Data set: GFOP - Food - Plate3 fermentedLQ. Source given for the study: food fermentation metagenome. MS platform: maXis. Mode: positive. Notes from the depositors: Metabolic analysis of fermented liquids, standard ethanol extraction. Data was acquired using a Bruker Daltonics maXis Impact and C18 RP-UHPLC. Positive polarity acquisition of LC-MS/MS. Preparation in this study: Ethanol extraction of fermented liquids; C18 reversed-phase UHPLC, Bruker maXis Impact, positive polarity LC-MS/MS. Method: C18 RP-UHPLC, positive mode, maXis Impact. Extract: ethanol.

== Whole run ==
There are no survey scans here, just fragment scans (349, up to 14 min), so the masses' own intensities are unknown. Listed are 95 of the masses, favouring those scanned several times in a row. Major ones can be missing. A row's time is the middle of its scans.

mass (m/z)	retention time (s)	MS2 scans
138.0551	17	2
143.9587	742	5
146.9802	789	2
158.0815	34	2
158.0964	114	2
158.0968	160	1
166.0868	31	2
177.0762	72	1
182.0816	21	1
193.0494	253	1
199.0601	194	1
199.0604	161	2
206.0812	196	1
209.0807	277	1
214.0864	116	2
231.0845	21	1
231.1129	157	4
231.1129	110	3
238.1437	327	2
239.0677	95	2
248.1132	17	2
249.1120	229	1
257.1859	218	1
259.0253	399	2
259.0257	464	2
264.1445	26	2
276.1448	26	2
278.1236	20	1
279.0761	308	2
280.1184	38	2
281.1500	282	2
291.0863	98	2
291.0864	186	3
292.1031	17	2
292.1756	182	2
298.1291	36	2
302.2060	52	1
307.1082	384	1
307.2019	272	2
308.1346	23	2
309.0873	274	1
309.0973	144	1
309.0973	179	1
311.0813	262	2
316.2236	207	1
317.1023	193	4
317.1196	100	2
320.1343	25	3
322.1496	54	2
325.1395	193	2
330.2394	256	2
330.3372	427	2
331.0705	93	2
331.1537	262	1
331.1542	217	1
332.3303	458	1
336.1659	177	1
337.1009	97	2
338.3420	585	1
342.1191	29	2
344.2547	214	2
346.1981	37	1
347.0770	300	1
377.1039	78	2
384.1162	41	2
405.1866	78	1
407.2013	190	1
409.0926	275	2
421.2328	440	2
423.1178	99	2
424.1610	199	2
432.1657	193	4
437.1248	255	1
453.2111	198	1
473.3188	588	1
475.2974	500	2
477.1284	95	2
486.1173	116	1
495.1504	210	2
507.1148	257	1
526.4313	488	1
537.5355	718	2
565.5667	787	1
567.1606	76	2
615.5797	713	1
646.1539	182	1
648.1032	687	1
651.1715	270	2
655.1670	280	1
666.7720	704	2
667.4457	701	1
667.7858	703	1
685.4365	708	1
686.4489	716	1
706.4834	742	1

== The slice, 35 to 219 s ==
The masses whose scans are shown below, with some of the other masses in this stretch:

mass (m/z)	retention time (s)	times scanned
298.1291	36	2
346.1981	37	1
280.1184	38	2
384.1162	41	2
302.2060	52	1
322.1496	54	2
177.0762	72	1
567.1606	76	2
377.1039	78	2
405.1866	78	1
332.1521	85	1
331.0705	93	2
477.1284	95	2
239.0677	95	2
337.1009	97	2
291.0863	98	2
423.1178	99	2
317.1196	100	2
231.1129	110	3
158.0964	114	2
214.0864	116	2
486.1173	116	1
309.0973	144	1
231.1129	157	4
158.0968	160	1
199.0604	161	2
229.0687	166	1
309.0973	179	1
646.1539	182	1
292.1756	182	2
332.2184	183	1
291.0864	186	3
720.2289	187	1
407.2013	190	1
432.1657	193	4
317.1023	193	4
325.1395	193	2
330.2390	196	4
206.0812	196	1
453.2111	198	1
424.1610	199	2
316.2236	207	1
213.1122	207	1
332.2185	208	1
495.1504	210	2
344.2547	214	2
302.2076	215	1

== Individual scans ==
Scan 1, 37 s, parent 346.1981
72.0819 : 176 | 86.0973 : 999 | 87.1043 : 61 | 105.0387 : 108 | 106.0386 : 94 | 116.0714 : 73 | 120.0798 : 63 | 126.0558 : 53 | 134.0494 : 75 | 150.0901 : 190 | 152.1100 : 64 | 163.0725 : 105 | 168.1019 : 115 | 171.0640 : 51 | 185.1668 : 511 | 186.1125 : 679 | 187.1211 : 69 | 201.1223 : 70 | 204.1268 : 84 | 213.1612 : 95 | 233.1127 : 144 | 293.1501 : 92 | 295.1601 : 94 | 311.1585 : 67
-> [M+H]+ of C15H27N3O6; a weak lead is Leu-Asp-Val, CC(C)CC(N)C(=O)NC(CC(=O)O)C(=O)NC(C(=O)O)C(C)C or something close to it.
Annotated peaks:
  293.1501 = C15H21N2O4+ (2 H2O + NH3 lost)
  233.1127 = C9H17N2O5+ (C6H11NO lost)
  213.1612 = C11H21N2O2+ (C4H7NO4 lost)
  186.1125 = C9H16NO3+ (C6H12N2O3 lost)
  168.1019 = C9H14NO2+ (C6H14N2O4 lost)
  163.0725 = C5H11N2O4+ (C10H17NO2 lost)
  126.0558 = C6H8NO2+
  116.0714 = C5H10NO2+
  86.0973 = C5H12N+
  72.0819 = C4H10N+

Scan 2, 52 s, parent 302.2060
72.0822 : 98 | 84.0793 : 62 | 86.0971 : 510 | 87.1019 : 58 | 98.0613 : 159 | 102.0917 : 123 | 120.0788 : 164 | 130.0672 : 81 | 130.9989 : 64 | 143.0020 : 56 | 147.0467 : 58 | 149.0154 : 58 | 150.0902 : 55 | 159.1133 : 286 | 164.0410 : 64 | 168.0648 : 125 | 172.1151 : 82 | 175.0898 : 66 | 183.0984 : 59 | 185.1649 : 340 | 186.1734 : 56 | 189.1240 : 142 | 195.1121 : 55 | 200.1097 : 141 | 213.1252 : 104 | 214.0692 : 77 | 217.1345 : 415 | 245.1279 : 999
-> Tentative composition C14H28N3O4+.
Annotated peaks:
  217.1345 = C13H17N2O+
  189.1240 = C8H17N2O3+ (C6H11NO lost)
  185.1649 = C10H21N2O+ (C4H7NO3 lost)
  159.1133 = C7H15N2O2+ (C7H13NO2 lost)
  102.0917 = C5H12NO+
  86.0971 = C5H12N+

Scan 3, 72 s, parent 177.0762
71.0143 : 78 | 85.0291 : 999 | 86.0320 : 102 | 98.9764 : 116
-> Likely formula C7H12O5 ([M+H]+, ion C7H13O5+).
Annotated peaks:
  85.0291 = C4H5O2+ (C3H8O3 lost)

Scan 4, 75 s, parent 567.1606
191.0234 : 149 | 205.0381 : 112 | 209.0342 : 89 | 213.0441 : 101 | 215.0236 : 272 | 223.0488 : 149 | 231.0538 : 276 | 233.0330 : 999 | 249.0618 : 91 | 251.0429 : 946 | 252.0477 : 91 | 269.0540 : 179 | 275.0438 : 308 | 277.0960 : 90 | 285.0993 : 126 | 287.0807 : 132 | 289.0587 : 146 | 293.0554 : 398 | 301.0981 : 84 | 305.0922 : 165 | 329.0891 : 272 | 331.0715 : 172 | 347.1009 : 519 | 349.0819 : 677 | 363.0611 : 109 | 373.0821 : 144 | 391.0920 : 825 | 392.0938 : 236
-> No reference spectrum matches. Candidate ion formulas, none certain: C28H27N2O11+, score 0.13.

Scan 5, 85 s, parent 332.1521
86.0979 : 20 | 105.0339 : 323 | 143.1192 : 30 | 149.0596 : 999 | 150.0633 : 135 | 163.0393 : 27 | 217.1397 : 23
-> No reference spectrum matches. Candidate ion formulas, none certain: C15H26NO5S+, score 0.10.

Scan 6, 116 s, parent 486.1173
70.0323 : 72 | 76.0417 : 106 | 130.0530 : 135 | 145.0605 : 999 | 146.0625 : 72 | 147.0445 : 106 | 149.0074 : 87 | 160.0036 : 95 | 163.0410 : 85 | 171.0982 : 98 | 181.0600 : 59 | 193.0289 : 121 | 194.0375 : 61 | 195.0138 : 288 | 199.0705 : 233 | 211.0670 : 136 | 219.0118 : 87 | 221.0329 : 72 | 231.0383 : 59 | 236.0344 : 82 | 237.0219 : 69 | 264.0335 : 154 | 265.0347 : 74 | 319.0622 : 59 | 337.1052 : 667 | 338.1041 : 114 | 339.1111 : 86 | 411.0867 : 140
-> Likely formula C19H23N3O10S ([M+H]+, ion C19H24N3O10S+). Likely class: Carboxylic acids and derivatives.
Annotated peaks:
  411.0867 = C17H19N2O8S+ (C2H5NO2 lost)
  337.1052 = C15H17N2O7+ (C4H7NO3S lost)
  264.0335 = C12H10NO4S+
  237.0219 = C11H9O4S+
  219.0118 = C11H7O3S+
  211.0670 = C10H13NO2S+•
  195.0138 = C5H7O8+
  147.0445 = C9H7O2+
  145.0605 = C5H9N2O3+
  130.0530 = C8H6N2+•

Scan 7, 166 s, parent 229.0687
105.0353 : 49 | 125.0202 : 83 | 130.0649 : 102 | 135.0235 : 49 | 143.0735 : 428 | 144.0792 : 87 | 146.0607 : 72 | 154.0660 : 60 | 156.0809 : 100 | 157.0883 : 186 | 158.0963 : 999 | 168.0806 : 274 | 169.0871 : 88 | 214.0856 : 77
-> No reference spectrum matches. Formula: undetermined. By mass alone: 156.0809 C11H10N+.

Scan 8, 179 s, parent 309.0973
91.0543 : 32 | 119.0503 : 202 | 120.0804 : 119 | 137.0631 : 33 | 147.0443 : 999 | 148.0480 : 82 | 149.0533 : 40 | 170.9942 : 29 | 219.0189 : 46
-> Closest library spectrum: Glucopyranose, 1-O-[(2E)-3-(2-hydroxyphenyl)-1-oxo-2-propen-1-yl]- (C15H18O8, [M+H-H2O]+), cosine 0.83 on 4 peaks; too weak to name it. Formula: undetermined. Precursor loses C6H10O5 to 147.0443. By mass alone: 120.0804 C8H10N+.

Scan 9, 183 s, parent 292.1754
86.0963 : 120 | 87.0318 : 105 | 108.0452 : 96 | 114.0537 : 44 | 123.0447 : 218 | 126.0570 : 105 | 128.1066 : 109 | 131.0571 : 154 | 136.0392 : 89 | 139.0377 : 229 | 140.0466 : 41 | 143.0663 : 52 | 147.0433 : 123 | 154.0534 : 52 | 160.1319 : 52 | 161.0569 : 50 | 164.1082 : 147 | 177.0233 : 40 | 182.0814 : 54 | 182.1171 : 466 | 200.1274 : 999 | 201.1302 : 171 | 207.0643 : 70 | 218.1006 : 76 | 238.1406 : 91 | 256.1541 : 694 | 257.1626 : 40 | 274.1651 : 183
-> Tentative composition C13H26NO6+. This scan alone may not settle the call.
Annotated peaks:
  274.1651 = C13H24NO5+ (H2O lost)
  256.1541 = C13H22NO4+ (2 H2O lost)
  182.1171 = C10H16NO2+
  164.1082 = C10H14NO+
  136.0392 = C7H6NO2+
  128.1066 = C7H14NO+ (C6H12O5 lost)
  123.0447 = C7H7O2+
  108.0452 = C6H6NO+
  86.0963 = C5H12N+

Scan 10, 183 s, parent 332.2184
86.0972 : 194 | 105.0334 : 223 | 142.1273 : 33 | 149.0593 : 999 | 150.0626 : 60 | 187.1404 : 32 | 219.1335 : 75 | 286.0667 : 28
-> Tentative composition C15H30N3O5+. This spectrum alone may not be enough to confirm it.
Annotated peaks:
  219.1335 = C9H19N2O4+ (C6H11NO lost)
  149.0593 = C9H9O2+
  105.0334 = C7H5O+
  86.0972 = C5H12N+
Ranked candidates for C15H29N3O5 [M+H]+:
  Ser-Leu-Leu, CC(C)CC(NC(=O)C(CC(C)C)NC(=O)C(N)CO)C(=O)O 11%
  Ser-Ile-Leu, CCC(C)C(NC(=O)C(N)CO)C(=O)NC(CC(C)C)C(=O)O 3%
  Ser-Leu-Ile, CCC(C)C(NC(=O)C(CC(C)C)NC(=O)C(N)CO)C(=O)O 3%
  Ser-Ile-Ile, CCC(C)C(NC(=O)C(NC(=O)C(N)CO)C(C)CC)C(=O)O 3%
  something else 80%

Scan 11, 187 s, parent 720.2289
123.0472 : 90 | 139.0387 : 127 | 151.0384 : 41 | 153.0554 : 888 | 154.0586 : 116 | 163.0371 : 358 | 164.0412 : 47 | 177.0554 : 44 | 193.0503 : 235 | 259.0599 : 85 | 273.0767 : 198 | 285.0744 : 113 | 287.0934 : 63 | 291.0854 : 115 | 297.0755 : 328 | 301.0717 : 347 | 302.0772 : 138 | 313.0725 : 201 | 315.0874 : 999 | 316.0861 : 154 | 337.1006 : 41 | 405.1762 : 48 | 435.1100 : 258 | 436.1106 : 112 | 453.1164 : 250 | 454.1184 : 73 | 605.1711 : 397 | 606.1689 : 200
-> Tentative composition C37H38NO14+.
Annotated peaks:
  605.1711 = C35H27NO9+•
  435.1100 = C24H19O8+
  315.0874 = C17H15O6+
  313.0725 = C17H13O6+
  301.0717 = C16H13O6+
  297.0755 = C17H13O5+
  287.0934 = C16H15O5+
  273.0767 = C15H13O5+
  259.0599 = C14H11O5+
  193.0503 = C10H9O4+
  177.0554 = C10H9O3+
  153.0554 = C8H9O3+
  151.0384 = C8H7O3+
  139.0387 = C7H7O3+

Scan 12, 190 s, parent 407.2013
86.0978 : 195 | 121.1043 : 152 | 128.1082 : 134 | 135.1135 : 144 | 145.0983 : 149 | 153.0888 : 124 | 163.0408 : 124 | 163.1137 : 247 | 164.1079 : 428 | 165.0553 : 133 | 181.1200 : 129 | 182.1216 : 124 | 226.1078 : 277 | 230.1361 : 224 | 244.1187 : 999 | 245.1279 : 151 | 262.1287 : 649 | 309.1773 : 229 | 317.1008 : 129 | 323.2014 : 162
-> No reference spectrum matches. Formula: undetermined. By mass alone: 164.1079 C10H14NO+, 135.1135 C5H15N2O2+.

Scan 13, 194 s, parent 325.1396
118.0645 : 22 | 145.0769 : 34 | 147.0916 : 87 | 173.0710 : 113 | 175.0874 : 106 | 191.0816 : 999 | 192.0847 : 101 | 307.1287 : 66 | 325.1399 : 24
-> [M+H]+ of C15H20N2O6, probably Quinoxalinedione + 2Methyl +, Cc1cc2[nH]c(=O)c(=O)n(CC(O)C(O)C(O)CO)c2cc1C.
Annotated peaks:
  325.1399 = C15H21N2O6+ (precursor)
  307.1287 = C15H19N2O5+ (H2O lost)
  191.0816 = C10H11N2O2+ (*n1c(=O)c(=O)[nH]c2cc(C)c(C)cc21)
  175.0874 = C10H11N2O+ (C5H10O5 lost)
  173.0710 = C10H9N2O+ (C5H12O5 lost)
  147.0916 = C9H11N2+ (C6H10O6 lost)
Ranked candidates for C15H20N2O6 [M+H]+:
  Quinoxalinedione + 2Methyl +, Cc1cc2[nH]c(=O)c(=O)n(CC(O)C(O)C(O)CO)c2cc1C 79%
  Cc1cc2[nH]c(=O)c(=O)[nH]c2c(CC(O)C(O)C(O)CO)c1C 5%
  something else 16%

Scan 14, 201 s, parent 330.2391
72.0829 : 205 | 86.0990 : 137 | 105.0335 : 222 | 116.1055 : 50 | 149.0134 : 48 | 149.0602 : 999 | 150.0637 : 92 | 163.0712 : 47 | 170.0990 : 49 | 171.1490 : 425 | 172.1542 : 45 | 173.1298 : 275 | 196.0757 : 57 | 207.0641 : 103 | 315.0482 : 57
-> Likely formula C16H31N3O4 ([M+H]+, ion C16H32N3O4+). This scan alone may not settle the call.
Annotated peaks:
  173.1298 = C8H17N2O2+ (C8H15NO2 lost)
  171.1490 = C9H19N2O+ (C7H13NO3 lost)
  163.0712 = C5H11N2O4+ (C11H21N lost)
  149.0602 = C9H9O2+
  105.0335 = C7H5O+
Ranked candidates for C16H31N3O4 [M+H]+:
  Leu-Val-Val, CC(C)CC(N)C(=O)NC(C(=O)NC(C(=O)O)C(C)C)C(C)C 16%
  Ile-Val-Val, CCC(C)C(N)C(=O)NC(C(=O)NC(C(=O)O)C(C)C)C(C)C 9%
  something else 75%

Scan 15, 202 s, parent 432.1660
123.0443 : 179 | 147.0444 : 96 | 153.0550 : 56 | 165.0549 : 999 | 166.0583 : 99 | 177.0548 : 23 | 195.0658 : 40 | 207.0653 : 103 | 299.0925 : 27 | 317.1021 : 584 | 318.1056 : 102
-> Tentative composition C22H26NO8+.
Annotated peaks:
  317.1021 = C17H17O6+ (C5H9NO2 lost)
  207.0653 = C11H11O4+
  195.0658 = C10H11O4+
  165.0549 = C9H9O3+
  153.0550 = C8H9O3+
  147.0444 = C9H7O2+
  123.0443 = C7H7O2+

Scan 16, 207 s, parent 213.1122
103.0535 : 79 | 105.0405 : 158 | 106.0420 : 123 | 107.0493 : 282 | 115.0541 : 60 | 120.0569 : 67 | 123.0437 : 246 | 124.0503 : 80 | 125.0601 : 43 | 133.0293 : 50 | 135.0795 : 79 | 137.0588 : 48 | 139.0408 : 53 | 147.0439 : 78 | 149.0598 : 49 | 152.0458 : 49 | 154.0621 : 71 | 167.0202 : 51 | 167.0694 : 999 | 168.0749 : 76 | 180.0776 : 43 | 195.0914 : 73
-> Tentative composition C11H17O4+. This spectrum alone may not be enough to confirm it.

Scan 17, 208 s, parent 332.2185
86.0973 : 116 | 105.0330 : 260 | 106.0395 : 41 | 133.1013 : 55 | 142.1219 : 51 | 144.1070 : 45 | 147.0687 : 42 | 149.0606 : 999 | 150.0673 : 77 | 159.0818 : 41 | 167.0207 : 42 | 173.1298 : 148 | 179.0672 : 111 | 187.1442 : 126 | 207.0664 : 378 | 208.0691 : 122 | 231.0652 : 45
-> Likely formula C15H29N3O5 ([M+H]+, ion C15H30N3O5+). This scan alone may not settle the call.
Annotated peaks:
  187.1442 = C9H19N2O2+ (C6H11NO3 lost)
  179.0672 = C5H11N2O5+ (C10H19N lost)
  173.1298 = C8H17N2O2+ (C7H13NO3 lost)
  159.0818 = C11H11O+
  150.0673 = C7H8N3O+
  149.0606 = C9H9O2+
  133.1013 = C10H13+
  106.0395 = C5H4N3+
  105.0330 = C7H5O+
  86.0973 = C5H12N+
Ranked candidates for C15H29N3O5 [M+H]+:
  Thr-Val-Ile, CCC(C)C(NC(=O)C(NC(=O)C(N)C(C)O)C(C)C)C(=O)O 8%
  Thr-Val-Leu, CC(C)CC(NC(=O)C(NC(=O)C(N)C(C)O)C(C)C)C(=O)O 4%
  something else 88%

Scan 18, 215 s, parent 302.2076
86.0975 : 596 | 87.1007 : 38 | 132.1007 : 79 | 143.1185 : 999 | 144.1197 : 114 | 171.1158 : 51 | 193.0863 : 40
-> Tentative composition C14H28N3O4+. This spectrum alone may not be enough to confirm it.
Annotated peaks:
  143.1185 = C7H15N2O+ (C7H13NO3 lost)
  86.0975 = C5H12N+

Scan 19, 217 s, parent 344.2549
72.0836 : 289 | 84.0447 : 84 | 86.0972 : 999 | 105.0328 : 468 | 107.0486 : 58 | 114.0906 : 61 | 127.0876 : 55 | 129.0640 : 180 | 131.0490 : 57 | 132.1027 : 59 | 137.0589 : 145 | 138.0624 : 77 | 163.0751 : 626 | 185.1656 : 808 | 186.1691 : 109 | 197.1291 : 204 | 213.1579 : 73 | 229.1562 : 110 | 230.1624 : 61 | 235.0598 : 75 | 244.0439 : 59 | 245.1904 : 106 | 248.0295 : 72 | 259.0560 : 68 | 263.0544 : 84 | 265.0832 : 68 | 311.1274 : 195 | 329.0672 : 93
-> Tentative composition C17H34N3O4+.
Annotated peaks:
  245.1904 = C15H23N3+•
  229.1562 = C11H21N2O3+ (C6H13NO lost)
  197.1291 = C10H17N2O2+ (C7H17NO2 lost)
  185.1656 = C10H21N2O+ (C7H13NO3 lost)
  163.0751 = C10H11O2+
  137.0589 = C6H7N3O+•
  132.1027 = C6H14NO2+
  131.0490 = C9H7O+
  127.0876 = C6H11N2O+
  107.0486 = C7H7O+
  86.0972 = C5H12N+
  84.0447 = C4H6NO+
Ranked candidates for C17H33N3O4 [M+H]+:
  Leu-Val-Ile, CCC(C)C(NC(=O)C(NC(=O)C(N)CC(C)C)C(C)C)C(=O)O 13%
  Val-Ile-Leu, CCC(C)C(NC(=O)C(N)C(C)C)C(=O)NC(CC(C)C)C(=O)O 5%
  Ile-Val-Leu, CCC(C)C(N)C(=O)NC(C(=O)NC(CC(C)C)C(=O)O)C(C)C 5%
  something else 77%

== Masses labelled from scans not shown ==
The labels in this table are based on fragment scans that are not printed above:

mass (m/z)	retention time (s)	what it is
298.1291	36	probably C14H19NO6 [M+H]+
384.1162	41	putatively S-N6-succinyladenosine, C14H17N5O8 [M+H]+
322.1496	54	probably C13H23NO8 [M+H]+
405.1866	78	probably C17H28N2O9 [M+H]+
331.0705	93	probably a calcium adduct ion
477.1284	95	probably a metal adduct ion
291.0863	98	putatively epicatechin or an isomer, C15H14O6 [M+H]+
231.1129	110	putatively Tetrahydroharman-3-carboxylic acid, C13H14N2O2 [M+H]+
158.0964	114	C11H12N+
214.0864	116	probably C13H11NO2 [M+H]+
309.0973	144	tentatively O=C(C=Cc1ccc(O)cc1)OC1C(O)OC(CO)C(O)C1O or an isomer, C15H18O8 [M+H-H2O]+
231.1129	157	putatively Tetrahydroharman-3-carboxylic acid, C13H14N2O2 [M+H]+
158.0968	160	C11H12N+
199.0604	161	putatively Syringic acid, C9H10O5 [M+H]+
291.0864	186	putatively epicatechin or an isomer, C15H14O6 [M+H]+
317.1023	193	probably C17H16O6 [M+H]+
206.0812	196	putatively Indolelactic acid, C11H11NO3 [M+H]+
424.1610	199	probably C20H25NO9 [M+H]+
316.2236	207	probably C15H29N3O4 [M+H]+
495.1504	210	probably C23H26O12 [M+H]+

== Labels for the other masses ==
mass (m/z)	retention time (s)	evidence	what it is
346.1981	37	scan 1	tentatively Leu-Asp-Val or an isomer, C15H27N3O6 [M+H]+
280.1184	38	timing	probably [M+H-H2O]+ of the molecule that gives 298.1291 (C14H19NO6)
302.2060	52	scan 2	tentatively C14H28N3O4+
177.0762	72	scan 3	probably C7H12O5 [M+H]+
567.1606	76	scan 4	unlabelled
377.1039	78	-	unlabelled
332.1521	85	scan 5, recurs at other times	unlabelled (perhaps background, or a peak's tail)
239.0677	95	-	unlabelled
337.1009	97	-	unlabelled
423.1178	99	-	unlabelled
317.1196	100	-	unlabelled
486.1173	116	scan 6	probably C19H23N3O10S [M+H]+
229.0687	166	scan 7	unlabelled
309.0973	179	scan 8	unlabelled
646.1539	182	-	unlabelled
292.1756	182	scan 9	tentatively C13H26NO6+
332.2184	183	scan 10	tentatively C15H30N3O5+
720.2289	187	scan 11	tentatively C37H38NO14+
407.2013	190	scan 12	unlabelled
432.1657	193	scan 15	tentatively C22H26NO8+
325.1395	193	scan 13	likely Quinoxalinedione + 2Methyl +, C15H20N2O6 [M+H]+
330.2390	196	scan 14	probably C16H31N3O4 [M+H]+
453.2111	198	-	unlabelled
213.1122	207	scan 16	tentatively C11H17O4+
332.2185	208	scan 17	probably C15H29N3O5 [M+H]+
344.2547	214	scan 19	tentatively C17H34N3O4+
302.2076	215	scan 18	tentatively C14H28N3O4+

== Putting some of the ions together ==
- At 36 s, 2 masses probably come from one molecule, C14H19NO6: 298.1291 [M+H]+ and 280.1184 [M+H-H2O]+.